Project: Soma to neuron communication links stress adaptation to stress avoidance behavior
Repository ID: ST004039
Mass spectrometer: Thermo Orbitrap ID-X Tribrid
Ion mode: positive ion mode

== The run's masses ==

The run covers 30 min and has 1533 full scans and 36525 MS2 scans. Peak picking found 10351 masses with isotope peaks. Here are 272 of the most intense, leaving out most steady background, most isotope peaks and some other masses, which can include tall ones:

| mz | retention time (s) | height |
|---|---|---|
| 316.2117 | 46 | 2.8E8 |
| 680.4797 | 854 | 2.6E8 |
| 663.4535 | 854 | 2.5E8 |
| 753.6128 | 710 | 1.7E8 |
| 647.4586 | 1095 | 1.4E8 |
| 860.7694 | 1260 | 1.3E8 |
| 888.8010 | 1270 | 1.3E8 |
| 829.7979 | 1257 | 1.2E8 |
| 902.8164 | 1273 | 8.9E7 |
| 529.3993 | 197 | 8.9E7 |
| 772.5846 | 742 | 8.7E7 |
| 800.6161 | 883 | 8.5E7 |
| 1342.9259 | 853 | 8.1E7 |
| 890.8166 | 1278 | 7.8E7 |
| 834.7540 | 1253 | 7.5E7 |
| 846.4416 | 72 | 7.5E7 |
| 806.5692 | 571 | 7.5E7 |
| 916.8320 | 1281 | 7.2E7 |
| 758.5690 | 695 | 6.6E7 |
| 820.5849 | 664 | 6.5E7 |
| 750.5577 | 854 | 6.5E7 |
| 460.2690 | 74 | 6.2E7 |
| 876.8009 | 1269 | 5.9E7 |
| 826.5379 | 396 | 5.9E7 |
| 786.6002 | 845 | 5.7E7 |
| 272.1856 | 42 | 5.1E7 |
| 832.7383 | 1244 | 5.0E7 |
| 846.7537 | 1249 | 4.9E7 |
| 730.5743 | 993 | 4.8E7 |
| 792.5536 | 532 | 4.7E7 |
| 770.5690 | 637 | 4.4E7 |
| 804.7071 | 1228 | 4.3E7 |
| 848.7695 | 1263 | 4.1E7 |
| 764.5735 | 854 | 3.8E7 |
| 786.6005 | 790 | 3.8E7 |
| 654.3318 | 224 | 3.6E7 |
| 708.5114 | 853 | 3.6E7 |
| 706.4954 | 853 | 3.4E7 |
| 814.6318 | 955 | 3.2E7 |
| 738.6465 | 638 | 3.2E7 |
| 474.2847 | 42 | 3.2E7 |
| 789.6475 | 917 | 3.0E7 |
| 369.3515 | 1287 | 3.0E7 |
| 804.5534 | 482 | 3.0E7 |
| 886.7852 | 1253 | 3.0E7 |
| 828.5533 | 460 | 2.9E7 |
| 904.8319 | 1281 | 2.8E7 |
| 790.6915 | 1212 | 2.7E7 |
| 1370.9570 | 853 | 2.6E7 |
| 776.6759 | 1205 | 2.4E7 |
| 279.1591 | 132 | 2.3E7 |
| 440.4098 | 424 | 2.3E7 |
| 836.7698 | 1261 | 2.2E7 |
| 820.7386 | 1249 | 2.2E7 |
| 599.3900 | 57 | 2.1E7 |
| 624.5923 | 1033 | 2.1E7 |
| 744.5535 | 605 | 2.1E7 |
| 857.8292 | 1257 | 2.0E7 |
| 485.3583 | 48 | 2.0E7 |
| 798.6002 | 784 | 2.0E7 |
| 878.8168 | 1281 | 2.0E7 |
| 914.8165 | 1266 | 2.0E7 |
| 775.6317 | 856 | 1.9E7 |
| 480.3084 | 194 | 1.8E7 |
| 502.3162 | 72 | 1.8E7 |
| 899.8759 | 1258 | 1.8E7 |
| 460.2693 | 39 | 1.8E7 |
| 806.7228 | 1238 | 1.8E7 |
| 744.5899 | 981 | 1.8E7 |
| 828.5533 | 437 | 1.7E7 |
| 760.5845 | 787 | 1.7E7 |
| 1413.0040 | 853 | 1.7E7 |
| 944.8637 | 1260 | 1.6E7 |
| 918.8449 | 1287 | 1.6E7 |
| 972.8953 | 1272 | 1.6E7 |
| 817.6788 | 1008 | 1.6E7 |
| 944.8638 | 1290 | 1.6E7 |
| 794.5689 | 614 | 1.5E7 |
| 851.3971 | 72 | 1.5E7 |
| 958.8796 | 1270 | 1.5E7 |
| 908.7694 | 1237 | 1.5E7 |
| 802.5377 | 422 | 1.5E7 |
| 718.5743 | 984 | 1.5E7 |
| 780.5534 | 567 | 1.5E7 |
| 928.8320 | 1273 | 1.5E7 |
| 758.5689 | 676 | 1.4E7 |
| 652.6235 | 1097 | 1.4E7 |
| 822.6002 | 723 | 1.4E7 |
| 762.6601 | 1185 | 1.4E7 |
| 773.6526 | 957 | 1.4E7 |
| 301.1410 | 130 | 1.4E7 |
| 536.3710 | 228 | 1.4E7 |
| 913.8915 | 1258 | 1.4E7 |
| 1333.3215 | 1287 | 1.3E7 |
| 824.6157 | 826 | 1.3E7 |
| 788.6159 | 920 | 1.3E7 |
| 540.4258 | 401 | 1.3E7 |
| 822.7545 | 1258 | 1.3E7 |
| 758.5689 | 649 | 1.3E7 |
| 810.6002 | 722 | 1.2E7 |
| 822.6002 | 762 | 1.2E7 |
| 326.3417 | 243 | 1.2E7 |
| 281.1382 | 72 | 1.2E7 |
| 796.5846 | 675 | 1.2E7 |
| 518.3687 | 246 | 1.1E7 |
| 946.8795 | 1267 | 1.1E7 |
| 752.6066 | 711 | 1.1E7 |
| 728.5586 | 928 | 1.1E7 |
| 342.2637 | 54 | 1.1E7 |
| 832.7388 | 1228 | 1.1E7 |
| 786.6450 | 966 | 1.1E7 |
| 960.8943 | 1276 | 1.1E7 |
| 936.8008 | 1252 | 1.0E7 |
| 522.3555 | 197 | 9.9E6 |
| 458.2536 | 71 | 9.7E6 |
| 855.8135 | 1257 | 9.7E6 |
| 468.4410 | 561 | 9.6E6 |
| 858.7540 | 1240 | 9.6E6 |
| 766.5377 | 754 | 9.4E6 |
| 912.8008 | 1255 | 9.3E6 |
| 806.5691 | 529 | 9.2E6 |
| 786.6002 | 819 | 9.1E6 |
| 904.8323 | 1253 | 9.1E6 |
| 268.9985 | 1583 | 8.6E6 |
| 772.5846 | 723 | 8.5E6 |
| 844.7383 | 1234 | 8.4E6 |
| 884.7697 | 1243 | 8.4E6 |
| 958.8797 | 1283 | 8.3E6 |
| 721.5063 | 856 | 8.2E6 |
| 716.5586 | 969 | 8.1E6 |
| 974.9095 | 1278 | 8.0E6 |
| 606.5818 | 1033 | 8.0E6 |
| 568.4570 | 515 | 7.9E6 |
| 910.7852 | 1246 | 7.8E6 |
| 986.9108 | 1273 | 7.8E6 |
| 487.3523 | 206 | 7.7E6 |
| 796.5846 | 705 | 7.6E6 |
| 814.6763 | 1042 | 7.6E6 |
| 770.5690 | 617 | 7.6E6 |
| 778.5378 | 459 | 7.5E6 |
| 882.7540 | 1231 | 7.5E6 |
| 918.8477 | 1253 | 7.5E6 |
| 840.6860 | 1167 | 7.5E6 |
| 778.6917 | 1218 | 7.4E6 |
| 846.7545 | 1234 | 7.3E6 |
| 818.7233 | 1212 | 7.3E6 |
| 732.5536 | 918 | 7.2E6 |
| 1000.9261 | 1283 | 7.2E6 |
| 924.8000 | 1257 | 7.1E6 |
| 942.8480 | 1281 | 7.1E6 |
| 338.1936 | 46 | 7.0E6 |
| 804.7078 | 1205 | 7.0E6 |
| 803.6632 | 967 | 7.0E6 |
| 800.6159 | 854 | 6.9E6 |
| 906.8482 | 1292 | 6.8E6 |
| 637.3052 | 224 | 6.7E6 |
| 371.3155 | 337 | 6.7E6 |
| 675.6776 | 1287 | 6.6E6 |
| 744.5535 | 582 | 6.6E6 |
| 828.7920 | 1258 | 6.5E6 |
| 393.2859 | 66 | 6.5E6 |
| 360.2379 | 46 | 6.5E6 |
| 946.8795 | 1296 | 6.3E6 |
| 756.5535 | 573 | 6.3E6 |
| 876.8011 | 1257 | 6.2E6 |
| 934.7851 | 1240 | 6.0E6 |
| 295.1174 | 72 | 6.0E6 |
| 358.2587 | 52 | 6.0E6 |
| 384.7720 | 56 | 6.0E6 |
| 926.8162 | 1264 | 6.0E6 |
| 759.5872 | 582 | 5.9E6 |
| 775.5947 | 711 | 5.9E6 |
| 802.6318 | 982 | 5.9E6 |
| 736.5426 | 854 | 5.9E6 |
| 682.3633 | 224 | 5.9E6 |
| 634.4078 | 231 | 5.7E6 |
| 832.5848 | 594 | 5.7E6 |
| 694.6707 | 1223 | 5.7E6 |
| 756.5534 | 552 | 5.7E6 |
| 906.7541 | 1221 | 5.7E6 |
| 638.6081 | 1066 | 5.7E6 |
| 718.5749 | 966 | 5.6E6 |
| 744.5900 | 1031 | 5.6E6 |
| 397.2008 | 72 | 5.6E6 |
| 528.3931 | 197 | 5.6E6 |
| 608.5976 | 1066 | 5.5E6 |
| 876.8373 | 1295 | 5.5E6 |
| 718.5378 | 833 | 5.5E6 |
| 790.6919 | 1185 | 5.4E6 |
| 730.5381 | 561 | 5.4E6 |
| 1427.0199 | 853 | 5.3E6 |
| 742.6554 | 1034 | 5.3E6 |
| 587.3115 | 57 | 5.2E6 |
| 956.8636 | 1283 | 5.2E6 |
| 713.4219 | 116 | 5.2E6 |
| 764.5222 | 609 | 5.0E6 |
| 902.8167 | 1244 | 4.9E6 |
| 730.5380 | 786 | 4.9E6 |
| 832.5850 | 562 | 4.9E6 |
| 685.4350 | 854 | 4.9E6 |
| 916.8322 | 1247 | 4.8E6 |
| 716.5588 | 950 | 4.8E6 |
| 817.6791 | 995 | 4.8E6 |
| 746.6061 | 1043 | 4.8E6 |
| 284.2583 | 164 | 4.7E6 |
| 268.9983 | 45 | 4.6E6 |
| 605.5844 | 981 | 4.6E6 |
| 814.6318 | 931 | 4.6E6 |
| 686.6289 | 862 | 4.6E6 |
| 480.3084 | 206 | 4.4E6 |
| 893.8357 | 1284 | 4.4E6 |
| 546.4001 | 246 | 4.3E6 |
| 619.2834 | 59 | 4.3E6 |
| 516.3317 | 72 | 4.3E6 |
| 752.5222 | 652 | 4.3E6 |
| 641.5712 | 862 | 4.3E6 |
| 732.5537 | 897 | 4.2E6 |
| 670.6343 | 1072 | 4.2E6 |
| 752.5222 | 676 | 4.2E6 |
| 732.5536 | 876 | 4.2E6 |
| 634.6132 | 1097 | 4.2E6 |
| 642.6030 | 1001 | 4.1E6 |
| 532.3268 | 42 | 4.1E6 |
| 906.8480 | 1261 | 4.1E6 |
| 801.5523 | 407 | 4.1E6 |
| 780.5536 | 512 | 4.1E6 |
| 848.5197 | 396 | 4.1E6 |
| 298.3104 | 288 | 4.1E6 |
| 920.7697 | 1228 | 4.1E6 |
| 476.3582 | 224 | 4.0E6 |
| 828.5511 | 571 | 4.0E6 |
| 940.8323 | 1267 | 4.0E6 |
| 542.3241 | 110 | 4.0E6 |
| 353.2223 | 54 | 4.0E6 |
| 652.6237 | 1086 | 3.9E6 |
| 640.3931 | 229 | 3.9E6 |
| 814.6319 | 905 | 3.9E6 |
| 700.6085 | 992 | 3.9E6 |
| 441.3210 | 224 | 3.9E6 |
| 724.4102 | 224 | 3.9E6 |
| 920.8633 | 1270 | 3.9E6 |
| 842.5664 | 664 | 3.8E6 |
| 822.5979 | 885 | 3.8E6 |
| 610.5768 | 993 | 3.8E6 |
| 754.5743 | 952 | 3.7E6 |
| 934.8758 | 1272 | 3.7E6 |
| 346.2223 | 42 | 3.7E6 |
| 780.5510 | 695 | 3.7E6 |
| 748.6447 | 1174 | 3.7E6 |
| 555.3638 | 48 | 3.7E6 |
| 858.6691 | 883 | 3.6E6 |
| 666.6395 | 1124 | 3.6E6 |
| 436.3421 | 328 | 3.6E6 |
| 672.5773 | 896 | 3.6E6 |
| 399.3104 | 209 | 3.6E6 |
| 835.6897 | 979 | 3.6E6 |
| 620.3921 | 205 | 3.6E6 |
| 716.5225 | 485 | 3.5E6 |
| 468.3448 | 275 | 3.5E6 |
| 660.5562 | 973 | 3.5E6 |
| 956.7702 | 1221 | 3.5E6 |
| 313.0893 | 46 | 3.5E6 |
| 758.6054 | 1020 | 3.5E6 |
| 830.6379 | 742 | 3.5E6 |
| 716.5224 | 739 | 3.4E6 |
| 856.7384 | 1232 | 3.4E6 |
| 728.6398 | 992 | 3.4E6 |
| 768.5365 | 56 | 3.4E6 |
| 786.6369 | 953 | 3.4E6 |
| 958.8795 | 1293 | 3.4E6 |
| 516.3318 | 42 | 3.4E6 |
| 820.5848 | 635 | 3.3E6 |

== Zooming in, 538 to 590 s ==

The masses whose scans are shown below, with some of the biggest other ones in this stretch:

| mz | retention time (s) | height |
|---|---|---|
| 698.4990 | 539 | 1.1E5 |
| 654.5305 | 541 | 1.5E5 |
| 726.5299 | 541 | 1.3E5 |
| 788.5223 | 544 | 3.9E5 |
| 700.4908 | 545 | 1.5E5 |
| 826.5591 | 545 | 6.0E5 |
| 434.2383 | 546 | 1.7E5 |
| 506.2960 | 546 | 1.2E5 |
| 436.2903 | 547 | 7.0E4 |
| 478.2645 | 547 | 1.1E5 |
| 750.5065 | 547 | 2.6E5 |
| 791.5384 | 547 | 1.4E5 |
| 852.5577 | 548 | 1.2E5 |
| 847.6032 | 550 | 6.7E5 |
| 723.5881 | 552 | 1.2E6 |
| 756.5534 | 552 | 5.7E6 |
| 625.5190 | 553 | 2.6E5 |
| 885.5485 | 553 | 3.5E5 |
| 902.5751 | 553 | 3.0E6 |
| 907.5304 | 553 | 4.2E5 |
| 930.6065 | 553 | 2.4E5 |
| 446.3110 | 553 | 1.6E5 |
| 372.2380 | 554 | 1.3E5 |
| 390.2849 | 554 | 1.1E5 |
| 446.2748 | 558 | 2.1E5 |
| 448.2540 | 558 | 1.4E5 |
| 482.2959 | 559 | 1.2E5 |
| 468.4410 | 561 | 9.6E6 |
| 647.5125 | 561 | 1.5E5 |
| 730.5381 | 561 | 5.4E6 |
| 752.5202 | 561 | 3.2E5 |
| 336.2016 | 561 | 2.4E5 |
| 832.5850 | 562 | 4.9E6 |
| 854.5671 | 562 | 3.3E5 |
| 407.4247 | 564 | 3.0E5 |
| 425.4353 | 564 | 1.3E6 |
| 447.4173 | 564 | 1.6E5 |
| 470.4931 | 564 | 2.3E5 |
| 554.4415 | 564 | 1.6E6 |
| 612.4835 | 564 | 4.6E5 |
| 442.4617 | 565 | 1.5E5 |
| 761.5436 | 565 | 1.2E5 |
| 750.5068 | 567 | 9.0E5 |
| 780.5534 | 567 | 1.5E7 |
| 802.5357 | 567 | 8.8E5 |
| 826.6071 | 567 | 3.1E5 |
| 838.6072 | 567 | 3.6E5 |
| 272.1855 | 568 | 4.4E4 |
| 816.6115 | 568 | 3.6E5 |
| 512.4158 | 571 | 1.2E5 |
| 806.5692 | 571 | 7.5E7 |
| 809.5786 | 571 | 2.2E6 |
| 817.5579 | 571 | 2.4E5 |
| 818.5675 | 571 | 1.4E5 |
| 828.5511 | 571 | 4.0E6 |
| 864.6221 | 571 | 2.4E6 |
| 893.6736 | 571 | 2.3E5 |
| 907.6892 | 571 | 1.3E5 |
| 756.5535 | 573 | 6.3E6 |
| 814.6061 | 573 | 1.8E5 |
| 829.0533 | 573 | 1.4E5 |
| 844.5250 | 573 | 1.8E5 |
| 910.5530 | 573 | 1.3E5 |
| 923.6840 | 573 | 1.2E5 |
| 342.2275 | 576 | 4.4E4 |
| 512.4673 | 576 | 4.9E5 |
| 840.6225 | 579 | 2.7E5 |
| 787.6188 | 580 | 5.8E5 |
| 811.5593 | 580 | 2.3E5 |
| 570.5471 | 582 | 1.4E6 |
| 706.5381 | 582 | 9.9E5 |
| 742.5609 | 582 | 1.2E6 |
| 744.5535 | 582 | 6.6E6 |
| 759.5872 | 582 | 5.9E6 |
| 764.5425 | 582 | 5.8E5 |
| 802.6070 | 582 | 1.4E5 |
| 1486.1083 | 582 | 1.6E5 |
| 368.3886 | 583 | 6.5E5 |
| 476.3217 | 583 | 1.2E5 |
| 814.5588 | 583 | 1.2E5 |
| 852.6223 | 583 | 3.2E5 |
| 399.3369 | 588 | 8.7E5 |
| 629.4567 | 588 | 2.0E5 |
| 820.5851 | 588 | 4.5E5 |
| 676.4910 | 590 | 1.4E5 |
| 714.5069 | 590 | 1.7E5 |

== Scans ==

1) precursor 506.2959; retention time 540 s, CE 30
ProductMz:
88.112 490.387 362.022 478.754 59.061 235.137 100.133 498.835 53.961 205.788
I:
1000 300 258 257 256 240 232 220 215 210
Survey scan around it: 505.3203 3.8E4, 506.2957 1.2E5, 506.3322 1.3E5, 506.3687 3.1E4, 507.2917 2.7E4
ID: Low-mass fragments fit 88.112 C5H14N+, 59.061 C2H7N2+. Formula: undetermined. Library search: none. The spectrum may be mixed.

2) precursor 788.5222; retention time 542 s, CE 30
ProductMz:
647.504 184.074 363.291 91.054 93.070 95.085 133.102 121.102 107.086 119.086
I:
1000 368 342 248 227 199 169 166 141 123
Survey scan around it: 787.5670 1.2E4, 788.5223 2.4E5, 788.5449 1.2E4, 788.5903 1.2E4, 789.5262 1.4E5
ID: Ion formula C45H75NO8P+; adduct and structure open. (p = 1.00). Class: Glycerophospholipids.
Assigned peaks:
91.054: C7H7+
93.070: C7H9+
95.085: C7H11+
107.086: C8H11+
119.086: C9H11+
121.102: C9H13+
133.102: C10H13+
184.074: C5H15NO4P+
363.291: C26H37N+•
647.504: C43H67O4+

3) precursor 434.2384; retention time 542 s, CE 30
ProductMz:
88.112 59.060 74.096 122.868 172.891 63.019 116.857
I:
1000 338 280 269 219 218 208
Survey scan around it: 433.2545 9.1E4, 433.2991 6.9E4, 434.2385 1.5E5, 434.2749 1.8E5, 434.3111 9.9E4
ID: Low-mass fragments fit 88.112 C5H14N+, 74.096 C4H12N+, 59.060 C2H7N2+. Formula: undetermined. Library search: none. The spectrum may be mixed.

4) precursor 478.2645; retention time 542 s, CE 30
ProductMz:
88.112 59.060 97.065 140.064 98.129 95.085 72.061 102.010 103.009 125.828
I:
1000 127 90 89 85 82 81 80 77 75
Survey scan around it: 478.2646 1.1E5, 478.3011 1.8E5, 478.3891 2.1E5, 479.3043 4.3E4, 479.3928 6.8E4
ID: Low-mass fragments fit 97.065 C6H9O+, 95.085 C7H11+, 88.112 C5H14N+, 59.060 C2H7N2+. Formula: undetermined. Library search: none. The spectrum may be mixed.

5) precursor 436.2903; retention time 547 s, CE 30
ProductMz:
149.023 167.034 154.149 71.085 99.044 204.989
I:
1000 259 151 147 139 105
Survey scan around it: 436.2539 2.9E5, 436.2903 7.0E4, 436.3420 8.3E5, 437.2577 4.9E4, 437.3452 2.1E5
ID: Ion formula probably C21H42NO8+. This ion alone may not settle the call. (p = 0.64) The spectrum may be mixed.
Assigned peaks:
71.085: C5H11+
99.044: C5H7O2+
149.023: C8H5O3+
167.034: C8H7O4+

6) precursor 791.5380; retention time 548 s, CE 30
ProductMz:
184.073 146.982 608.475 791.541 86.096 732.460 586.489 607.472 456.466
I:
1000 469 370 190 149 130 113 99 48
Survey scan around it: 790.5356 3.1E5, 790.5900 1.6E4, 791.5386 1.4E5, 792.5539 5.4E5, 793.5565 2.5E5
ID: Ion formula probably C43H78NNaO8P+. (p = 0.82) Class: Glycerophospholipids. What was isolated is the M+1 isotope of that ion.

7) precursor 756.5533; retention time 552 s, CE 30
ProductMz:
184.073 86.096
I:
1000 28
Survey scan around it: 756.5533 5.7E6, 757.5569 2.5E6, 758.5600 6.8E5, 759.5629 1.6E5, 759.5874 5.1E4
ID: C42H79NO8P+; most likely C42H78NO8P as [M+H]+. No structure assigned. (p = 0.98). Class: Glycerophospholipids.
Assigned peaks:
184.073: C5H15NO4P+

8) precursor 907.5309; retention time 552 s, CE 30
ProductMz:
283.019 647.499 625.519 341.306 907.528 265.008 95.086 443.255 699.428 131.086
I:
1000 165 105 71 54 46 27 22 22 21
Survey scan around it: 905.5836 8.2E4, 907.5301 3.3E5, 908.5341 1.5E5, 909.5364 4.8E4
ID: C47H81NaO13P+; most likely C47H81O13P as [M+Na]+. No structure assigned. (p = 0.97). Class: Glycerophospholipids.
Assigned peaks:
265.008: C6H11NaO8P+
283.019: C6H13NaO9P+
625.519: C41H69O4+
907.528: C47H81NaO13P+ (precursor)

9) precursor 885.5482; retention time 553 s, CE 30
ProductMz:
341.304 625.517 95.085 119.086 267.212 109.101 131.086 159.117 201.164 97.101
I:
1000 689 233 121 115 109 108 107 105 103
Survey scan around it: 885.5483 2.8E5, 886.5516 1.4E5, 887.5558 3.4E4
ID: Appears at about the same time as scan 8, and together they fit one molecule, C47H81O13P, as [M+Na]+ there and [M+H]+ here. The ion is then C47H82O13P+.
Assigned peaks:
95.085: C7H11+
97.101: C7H13+
109.101: C8H13+
119.086: C9H11+
131.086: C10H11+
159.117: C12H15+
201.164: C15H21+
341.304: C21H41O3+

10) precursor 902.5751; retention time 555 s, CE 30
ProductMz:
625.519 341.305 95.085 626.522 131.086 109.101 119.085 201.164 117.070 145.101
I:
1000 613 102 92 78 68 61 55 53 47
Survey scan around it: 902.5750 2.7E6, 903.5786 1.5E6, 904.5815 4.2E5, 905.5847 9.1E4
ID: Appears at about the same time as scan 8, and the two masses fit one molecule, C47H81O13P, as [M+Na]+ there and [M+NH4]+ here. Fragments are those of a phosphatidylinositol. Mass fits PI 38:5, C47H81O13P, as [M+NH4]+. Sum composition; the individual chains are not resolved.
Assigned peaks:
95.085: C7H11+
109.101: C8H13+
117.070: C9H9+
119.085: C9H11+
131.086: C10H11+
145.101: C11H13+
201.164: C15H21+
341.305: C21H41O3+
625.519: C41H69O4+

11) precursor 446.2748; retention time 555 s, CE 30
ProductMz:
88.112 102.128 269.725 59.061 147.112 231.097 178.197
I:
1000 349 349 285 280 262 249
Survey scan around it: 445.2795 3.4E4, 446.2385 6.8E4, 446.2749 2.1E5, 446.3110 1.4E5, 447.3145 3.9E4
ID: Low-mass fragments fit 147.112 C6H15N2O2+, 102.128 C6H16N+, 88.112 C5H14N+, 59.061 C2H7N2+. Formula: undetermined. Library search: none. The spectrum may be mixed.

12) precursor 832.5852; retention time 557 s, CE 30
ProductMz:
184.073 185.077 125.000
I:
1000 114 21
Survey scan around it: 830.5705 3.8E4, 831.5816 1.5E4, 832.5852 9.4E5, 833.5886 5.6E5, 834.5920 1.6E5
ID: C48H83NO8P+; most likely C48H82NO8P as [M+H]+. No structure assigned. (p = 0.98). Class: Glycerophospholipids.
Assigned peaks:
184.073: C5H15NO4P+

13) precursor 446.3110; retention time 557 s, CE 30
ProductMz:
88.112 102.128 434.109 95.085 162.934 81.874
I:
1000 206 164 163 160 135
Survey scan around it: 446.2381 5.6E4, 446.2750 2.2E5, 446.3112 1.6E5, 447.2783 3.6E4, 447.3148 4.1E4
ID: Ranked ion formulas (unconfirmed): C23H44NO7+ 0.54. Under C23H44NO7+: peaks explained: 102.128 C6H16N+, 95.085 C7H11+, 88.112 C5H14N+. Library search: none. The spectrum may be mixed.

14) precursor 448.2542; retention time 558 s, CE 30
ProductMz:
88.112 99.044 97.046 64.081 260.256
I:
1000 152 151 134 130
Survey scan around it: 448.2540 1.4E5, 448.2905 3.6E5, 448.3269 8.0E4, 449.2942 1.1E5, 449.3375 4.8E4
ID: Low-mass fragments fit 99.044 C5H7O2+, 88.112 C5H14N+. Formula: undetermined. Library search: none. The spectrum may be mixed.

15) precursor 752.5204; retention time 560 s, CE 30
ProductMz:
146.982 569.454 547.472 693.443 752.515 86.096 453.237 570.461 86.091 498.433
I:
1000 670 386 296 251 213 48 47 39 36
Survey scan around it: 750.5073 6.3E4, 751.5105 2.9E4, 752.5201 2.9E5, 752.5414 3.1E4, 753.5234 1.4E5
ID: C40H76NNaO8P+; most likely C40H76NO8P as [M+Na]+. No structure assigned. (p = 0.97). Class: Glycerophospholipids.
Assigned peaks:
86.096: C5H12N+
146.982: C2H5NaO4P+
453.237: C22H39NaO6P+
547.472: C35H63O4+
570.461: C31H66NNaO4P+
752.515: C40H76NNaO8P+ (precursor)

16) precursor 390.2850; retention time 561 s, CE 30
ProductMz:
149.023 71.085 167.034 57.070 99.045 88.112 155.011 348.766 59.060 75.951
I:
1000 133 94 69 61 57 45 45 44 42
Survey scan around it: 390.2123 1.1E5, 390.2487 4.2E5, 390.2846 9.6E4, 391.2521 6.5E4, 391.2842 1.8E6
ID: Ion formula probably C20H40NO6+. This ion alone may not settle the call. (p = 0.84) The spectrum may be mixed.
Assigned peaks:
57.070: C4H9+
71.085: C5H11+
88.112: C5H14N+
99.045: C5H7O2+
149.023: C8H5O3+
167.034: C8H7O4+

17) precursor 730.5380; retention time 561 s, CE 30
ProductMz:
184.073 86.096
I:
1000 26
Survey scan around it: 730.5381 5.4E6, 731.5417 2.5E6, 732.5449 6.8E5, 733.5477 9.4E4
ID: Ion formula C40H77NO8P+; adduct and structure open. (p = 1.00). Class: Glycerophospholipids.
Assigned peaks:
184.073: C5H15NO4P+

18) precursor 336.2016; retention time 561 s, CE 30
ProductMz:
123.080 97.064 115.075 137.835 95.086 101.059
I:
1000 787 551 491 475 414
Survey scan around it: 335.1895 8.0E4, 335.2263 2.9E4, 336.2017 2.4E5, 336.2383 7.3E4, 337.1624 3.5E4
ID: Ion formula C15H30NO7+; adduct and structure open. This ion alone may not settle the call. (p = 0.94).
Assigned peaks:
95.086: C7H11+
97.064: C6H9O+
101.059: C5H9O2+
115.075: C6H11O2+
123.080: C8H11O+

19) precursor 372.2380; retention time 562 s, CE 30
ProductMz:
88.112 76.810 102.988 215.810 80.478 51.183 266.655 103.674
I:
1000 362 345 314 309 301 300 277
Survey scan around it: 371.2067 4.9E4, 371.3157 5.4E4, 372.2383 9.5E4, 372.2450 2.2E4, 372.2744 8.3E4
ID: Ion formula probably C19H34NO6+. Some main peaks are unassigned, so the spectrum may be mixed. The spectrum may be mixed.

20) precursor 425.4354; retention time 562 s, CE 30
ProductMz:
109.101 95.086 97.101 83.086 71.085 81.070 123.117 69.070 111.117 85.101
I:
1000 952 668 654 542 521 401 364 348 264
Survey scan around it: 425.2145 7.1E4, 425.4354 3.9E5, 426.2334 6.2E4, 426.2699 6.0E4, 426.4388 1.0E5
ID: C28H57O2+; most likely C28H56O2 as [M+H]+. No structure assigned. (p = 0.89). Class: Fatty Acyls.
Ranked candidates for C28H56O2 [M+H]+:
octacos-11-ene-1,28-diol, OCCCCCCCCCCC=CCCCCCCCCCCCCCCCCO 5%
16-hydroxy-26-methylheptacosan-2-one, CC(=O)CCCCCCCCCCCCCC(O)CCCCCCCCCC(C)C 4%
octacos-10-ene-1,12-diol, CCCCCCCCCCCCCCCCC(O)C=CCCCCCCCCCO 4%
5-hydroxyoctacosan-9-one, CCCCCCCCCCCCCCCCCCCC(=O)CCCC(O)CCCC 3%
none of these 84%
Assigned peaks:
69.070: C5H9+
71.085: C5H11+
81.070: C6H9+
83.086: C6H11+
85.101: C6H13+
95.086: C7H11+
97.101: C7H13+
109.101: C8H13+
111.117: C8H15+
123.117: C9H15+

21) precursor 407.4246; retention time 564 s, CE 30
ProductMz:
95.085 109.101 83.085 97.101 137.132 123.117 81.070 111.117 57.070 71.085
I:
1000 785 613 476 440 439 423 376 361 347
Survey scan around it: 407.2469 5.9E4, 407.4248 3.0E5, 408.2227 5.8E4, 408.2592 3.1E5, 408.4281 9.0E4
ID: Ion formula C28H55O+; adduct and structure open. (p = 0.97).
Ranked candidates for C28H54O [M+H]+:
octacosa-19,22-dien-10-ol, CCCCCC=CCC=CCCCCCCCCC(O)CCCCCCCCC 9%
octacosa-19,22-dien-11-ol, CCCCCC=CCC=CCCCCCCCC(O)CCCCCCCCCC 5%
CCCCCCCCC=CCCCCCCCCCCCCCCCCC(C)=O (in silico) 3%
none of these 83%
Assigned peaks:
57.070: C4H9+
71.085: C5H11+
81.070: C6H9+
83.085: C6H11+
95.085: C7H11+
97.101: C7H13+
109.101: C8H13+
111.117: C8H15+
123.117: C9H15+
137.132: C10H17+

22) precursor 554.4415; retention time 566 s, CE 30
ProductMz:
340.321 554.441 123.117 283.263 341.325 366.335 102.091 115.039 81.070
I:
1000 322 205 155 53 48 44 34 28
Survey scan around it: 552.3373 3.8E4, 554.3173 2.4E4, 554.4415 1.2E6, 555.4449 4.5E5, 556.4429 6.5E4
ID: Ion formula C32H60NO6+; adduct and structure open. (p = 0.96). Class: Fatty Acyls.
Assigned peaks:
102.091: C5H12NO+
123.117: C9H15+
283.263: C18H35O2+
340.321: C21H42NO2+
366.335: C23H44NO2+
554.441: C32H60NO6+ (precursor)

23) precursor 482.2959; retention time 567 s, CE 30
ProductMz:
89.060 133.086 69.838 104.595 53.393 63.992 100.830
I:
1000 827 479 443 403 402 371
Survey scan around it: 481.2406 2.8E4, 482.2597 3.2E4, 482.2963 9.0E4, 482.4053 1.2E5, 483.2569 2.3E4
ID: Ion formula C22H44NO10+; adduct and structure open. This scan alone may not settle the call. Some main peaks are unassigned, so the spectrum may be mixed. The spectrum may be mixed.

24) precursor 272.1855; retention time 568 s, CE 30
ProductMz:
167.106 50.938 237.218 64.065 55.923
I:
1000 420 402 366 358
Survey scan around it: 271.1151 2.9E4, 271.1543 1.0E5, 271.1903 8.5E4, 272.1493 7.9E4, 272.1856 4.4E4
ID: Ion formula probably C14H26NO4+. Some main peaks are unassigned, so the spectrum may be mixed. The spectrum may be mixed.

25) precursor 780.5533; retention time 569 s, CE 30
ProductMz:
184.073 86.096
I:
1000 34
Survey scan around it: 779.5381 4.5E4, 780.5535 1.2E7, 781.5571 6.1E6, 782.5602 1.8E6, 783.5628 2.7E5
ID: C44H79NO8P+; most likely C44H78NO8P as [M+H]+. No structure assigned. (p = 1.00). Class: Glycerophospholipids.
Assigned peaks:
184.073: C5H15NO4P+

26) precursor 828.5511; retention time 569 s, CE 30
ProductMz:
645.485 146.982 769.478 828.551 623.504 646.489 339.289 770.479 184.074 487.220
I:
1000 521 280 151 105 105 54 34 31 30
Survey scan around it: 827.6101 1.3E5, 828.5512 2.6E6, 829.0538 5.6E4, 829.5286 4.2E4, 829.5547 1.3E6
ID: C46H80NNaO8P+; most likely C46H80NO8P as [M+Na]+. No structure assigned. (p = 0.97). Class: Glycerophospholipids.
Assigned peaks:
146.982: C2H5NaO4P+
339.289: C21H39O3+
623.504: C41H67O4+
769.478: C43H71NaO8P+
828.551: C46H80NNaO8P+ (precursor)

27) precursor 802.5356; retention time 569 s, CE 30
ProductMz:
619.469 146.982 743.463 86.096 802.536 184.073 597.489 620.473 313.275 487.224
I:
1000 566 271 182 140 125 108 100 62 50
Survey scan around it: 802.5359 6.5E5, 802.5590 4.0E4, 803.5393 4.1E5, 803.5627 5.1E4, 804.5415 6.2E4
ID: Elutes with scan 25, and the two masses fit one molecule, C44H78NO8P, as [M+H]+ there and [M+Na]+ here. That would make the ion C44H78NNaO8P+.
Assigned peaks:
86.096: C5H12N+
146.982: C2H5NaO4P+
597.489: C39H65O4+
743.463: C41H69NaO8P+
802.536: C44H78NNaO8P+ (precursor)

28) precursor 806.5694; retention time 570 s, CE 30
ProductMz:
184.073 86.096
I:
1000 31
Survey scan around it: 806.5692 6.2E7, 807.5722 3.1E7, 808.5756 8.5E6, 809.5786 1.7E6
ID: Elutes with scan 26, and the two masses fit one molecule, C46H80NO8P, as [M+Na]+ there and [M+H]+ here. [M+H]+ of PC 38:6, C46H80NO8P. (p = 0.96).
Assigned peaks:
184.073: C5H15NO4P+

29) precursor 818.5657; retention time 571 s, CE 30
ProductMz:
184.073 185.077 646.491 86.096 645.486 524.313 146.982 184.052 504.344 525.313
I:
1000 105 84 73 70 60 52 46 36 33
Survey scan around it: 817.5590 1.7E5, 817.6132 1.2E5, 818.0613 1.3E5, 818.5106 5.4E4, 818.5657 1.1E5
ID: C47H81NO8P+; most likely C47H80NO8P as [M+H]+. No structure assigned. (p = 0.90). Class: Glycerophospholipids.
Assigned peaks:
86.096: C5H12N+
184.073: C5H15NO4P+
524.313: C28H47NO6P+
645.486: C36H70O7P+

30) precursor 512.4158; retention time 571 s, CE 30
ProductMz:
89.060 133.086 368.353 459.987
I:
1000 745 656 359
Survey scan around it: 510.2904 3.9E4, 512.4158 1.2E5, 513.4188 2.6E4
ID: Ion formula C26H58NO8+; adduct and structure open. (p = 0.90). Class: Organooxygen compounds.
Assigned peaks:
89.060: C4H9O2+
133.086: C6H13O3+
368.353: C23H46NO2+

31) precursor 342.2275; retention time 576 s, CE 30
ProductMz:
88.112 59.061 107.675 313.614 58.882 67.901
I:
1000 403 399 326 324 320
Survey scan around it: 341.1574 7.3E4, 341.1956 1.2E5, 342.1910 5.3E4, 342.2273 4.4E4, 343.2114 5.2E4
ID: Ion formula probably C18H32NO5+. This ion alone may not settle the call. Some main peaks are unassigned, so the spectrum may be mixed. The spectrum may be mixed.

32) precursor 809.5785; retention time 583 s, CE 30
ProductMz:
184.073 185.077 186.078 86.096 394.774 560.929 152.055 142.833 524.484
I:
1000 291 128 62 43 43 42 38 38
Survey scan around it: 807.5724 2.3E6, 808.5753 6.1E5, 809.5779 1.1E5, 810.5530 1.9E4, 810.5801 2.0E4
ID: Ion formula probably C45H82N2O8P+.
Assigned peaks:
86.096: C5H12N+
152.055: C4H10NO5+
184.073: C5H15NO4P+

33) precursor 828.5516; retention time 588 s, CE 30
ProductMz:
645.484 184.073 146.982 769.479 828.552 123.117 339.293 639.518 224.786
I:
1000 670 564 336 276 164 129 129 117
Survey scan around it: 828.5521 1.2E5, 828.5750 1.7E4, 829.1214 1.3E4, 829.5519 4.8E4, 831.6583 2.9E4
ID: This mass peaks at the same time as that of scan 28, and together they fit one molecule, C46H80NO8P, as [M+H]+ there and [M+Na]+ here. Tentatively the lipid PC 38:6 (C46H80NO8P, [M+Na]+). (p = 0.63).
Assigned peaks:
123.117: C9H15+
146.982: C2H5NaO4P+
339.293: C24H37N+•
828.552: C46H80NNaO8P+ (precursor)

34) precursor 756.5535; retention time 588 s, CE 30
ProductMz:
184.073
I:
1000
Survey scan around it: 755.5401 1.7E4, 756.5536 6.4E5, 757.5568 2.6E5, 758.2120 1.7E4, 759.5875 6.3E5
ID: C42H79NO8P+; most likely C42H78NO8P as [M+H]+. No structure assigned. (p = 0.88). Class: Glycerophospholipids.
Assigned peaks:
184.073: C5H15NO4P+

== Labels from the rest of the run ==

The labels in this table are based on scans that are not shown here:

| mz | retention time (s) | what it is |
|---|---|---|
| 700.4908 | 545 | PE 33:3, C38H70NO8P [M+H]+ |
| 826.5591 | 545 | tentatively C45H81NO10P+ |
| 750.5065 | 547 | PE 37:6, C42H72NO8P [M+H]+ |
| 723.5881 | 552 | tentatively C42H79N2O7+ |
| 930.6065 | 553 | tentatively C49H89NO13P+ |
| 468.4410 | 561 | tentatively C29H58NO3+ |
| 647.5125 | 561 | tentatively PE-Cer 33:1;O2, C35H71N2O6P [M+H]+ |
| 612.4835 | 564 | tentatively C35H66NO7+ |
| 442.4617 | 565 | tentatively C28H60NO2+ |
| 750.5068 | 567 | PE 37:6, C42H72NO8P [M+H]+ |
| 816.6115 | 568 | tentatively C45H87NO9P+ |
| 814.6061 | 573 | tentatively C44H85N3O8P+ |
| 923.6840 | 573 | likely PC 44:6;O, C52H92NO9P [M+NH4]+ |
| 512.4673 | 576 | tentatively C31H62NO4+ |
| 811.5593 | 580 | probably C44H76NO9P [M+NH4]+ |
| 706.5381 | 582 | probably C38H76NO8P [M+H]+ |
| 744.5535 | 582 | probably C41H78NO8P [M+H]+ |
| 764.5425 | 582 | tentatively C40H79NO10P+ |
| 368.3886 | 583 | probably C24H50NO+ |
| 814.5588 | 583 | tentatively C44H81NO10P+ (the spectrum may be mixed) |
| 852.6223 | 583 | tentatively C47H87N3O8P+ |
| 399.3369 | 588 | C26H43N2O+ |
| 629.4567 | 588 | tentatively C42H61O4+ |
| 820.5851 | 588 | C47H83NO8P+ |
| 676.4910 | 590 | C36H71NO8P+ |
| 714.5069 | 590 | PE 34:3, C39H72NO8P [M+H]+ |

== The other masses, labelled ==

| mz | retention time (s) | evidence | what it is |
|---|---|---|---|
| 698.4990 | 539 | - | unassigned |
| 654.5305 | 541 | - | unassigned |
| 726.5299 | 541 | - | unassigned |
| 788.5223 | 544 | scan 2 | C45H75NO8P+ |
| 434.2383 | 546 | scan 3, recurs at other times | unassigned (perhaps background, or a peak's tail) |
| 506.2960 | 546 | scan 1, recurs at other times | unassigned (perhaps background, or a peak's tail) |
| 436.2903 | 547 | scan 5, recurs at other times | tentatively C21H42NO8+ (the spectrum may be mixed) (perhaps background, or a peak's tail) |
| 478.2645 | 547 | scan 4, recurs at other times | unassigned (perhaps background, or a peak's tail) |
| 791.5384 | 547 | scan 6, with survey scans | probably an isotope peak of 790.5355 |
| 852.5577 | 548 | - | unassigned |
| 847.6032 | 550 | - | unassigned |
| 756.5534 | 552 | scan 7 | probably C42H78NO8P [M+H]+ |
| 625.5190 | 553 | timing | probably an in-source fragment of the molecule that gives 902.5751 (PI 38:5) |
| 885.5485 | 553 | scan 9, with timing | probably [M+H]+ of the molecule that gives 902.5751 (PI 38:5) |
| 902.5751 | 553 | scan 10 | PI 38:5, C47H81O13P [M+NH4]+ |
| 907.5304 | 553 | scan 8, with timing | probably [M+Na]+ of the molecule that gives 902.5751 (PI 38:5) |
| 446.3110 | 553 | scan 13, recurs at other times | unassigned (perhaps background, or a peak's tail) |
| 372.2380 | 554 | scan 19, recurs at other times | tentatively C19H34NO6+ (the spectrum may be mixed) (perhaps background, or a peak's tail) |
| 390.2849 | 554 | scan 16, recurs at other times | tentatively C20H40NO6+ (the spectrum may be mixed) (perhaps background, or a peak's tail) |
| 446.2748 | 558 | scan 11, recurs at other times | unassigned (perhaps background, or a peak's tail) |
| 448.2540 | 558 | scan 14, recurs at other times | unassigned (perhaps background, or a peak's tail) |
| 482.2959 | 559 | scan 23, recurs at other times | probably C22H44NO10+ (the spectrum may be mixed) (perhaps background, or a peak's tail) |
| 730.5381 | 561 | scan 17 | C40H77NO8P+ |
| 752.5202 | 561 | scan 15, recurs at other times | probably C40H76NO8P [M+Na]+ (perhaps background, or a peak's tail) |
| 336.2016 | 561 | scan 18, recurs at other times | probably C15H30NO7+ (perhaps background, or a peak's tail) |
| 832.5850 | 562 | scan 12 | probably C48H82NO8P [M+H]+ |
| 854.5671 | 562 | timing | probably [M+Na]+ of the molecule that gives 832.5850 (C48H82NO8P) |
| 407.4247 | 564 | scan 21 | C28H55O+ |
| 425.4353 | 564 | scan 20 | probably C28H56O2 [M+H]+ |
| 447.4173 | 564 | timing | probably [M+Na]+ of the molecule that gives 425.4353 (C28H56O2) |
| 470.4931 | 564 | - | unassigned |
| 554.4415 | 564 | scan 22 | C32H60NO6+ |
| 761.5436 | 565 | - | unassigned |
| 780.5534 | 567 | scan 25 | probably C44H78NO8P [M+H]+ |
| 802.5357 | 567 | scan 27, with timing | probably [M+Na]+ of the molecule that gives 780.5534 (C44H78NO8P) |
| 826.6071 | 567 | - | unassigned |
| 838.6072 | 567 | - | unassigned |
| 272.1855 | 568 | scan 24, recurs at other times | tentatively C14H26NO4+ (the spectrum may be mixed) (perhaps background, or a peak's tail) |
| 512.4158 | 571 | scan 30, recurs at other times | C26H58NO8+ (perhaps background, or a peak's tail) |
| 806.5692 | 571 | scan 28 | PC 38:6, C46H80NO8P [M+H]+ |
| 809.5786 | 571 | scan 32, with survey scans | probably an isotope peak of 806.5692, and not the ion that its scan alone suggests |
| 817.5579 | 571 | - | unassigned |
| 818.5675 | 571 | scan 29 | probably C47H80NO8P [M+H]+ |
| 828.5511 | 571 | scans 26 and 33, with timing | probably [M+Na]+ of the molecule that gives 806.5692 (PC 38:6) |
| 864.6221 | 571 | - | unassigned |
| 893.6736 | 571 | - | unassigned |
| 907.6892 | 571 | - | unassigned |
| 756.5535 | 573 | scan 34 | probably C42H78NO8P [M+H]+ |
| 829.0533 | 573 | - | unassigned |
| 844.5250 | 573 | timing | probably [M+K]+ of the molecule that gives 806.5692 (PC 38:6) |
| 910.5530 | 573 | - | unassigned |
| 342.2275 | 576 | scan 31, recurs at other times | tentatively C18H32NO5+ (the spectrum may be mixed) (perhaps background, or a peak's tail) |
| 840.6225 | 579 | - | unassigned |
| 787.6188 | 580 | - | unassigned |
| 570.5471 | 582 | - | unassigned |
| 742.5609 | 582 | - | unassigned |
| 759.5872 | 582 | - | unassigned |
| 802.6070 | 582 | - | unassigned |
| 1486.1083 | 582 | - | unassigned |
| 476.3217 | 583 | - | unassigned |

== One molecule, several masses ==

- At 553 s, 4 masses probably come from one molecule, PI 38:5 (C47H81O13P): 902.5751 [M+NH4]+, 885.5485 [M+H]+, 907.5304 [M+Na]+ and 625.5190 fragment.
- At 562 s, 2 masses probably come from one molecule, C48H82NO8P: 832.5850 [M+H]+ and 854.5671 [M+Na]+.
- At 564 s, 2 masses probably come from one molecule, C28H56O2: 425.4353 [M+H]+ and 447.4173 [M+Na]+.
- At 567 s, 2 masses probably come from one molecule, C44H78NO8P: 780.5534 [M+H]+ and 802.5357 [M+Na]+.
- At 571 s, 3 masses probably come from one molecule, PC 38:6 (C46H80NO8P): 806.5692 [M+H]+, 828.5511 [M+Na]+ and 844.5250 [M+K]+.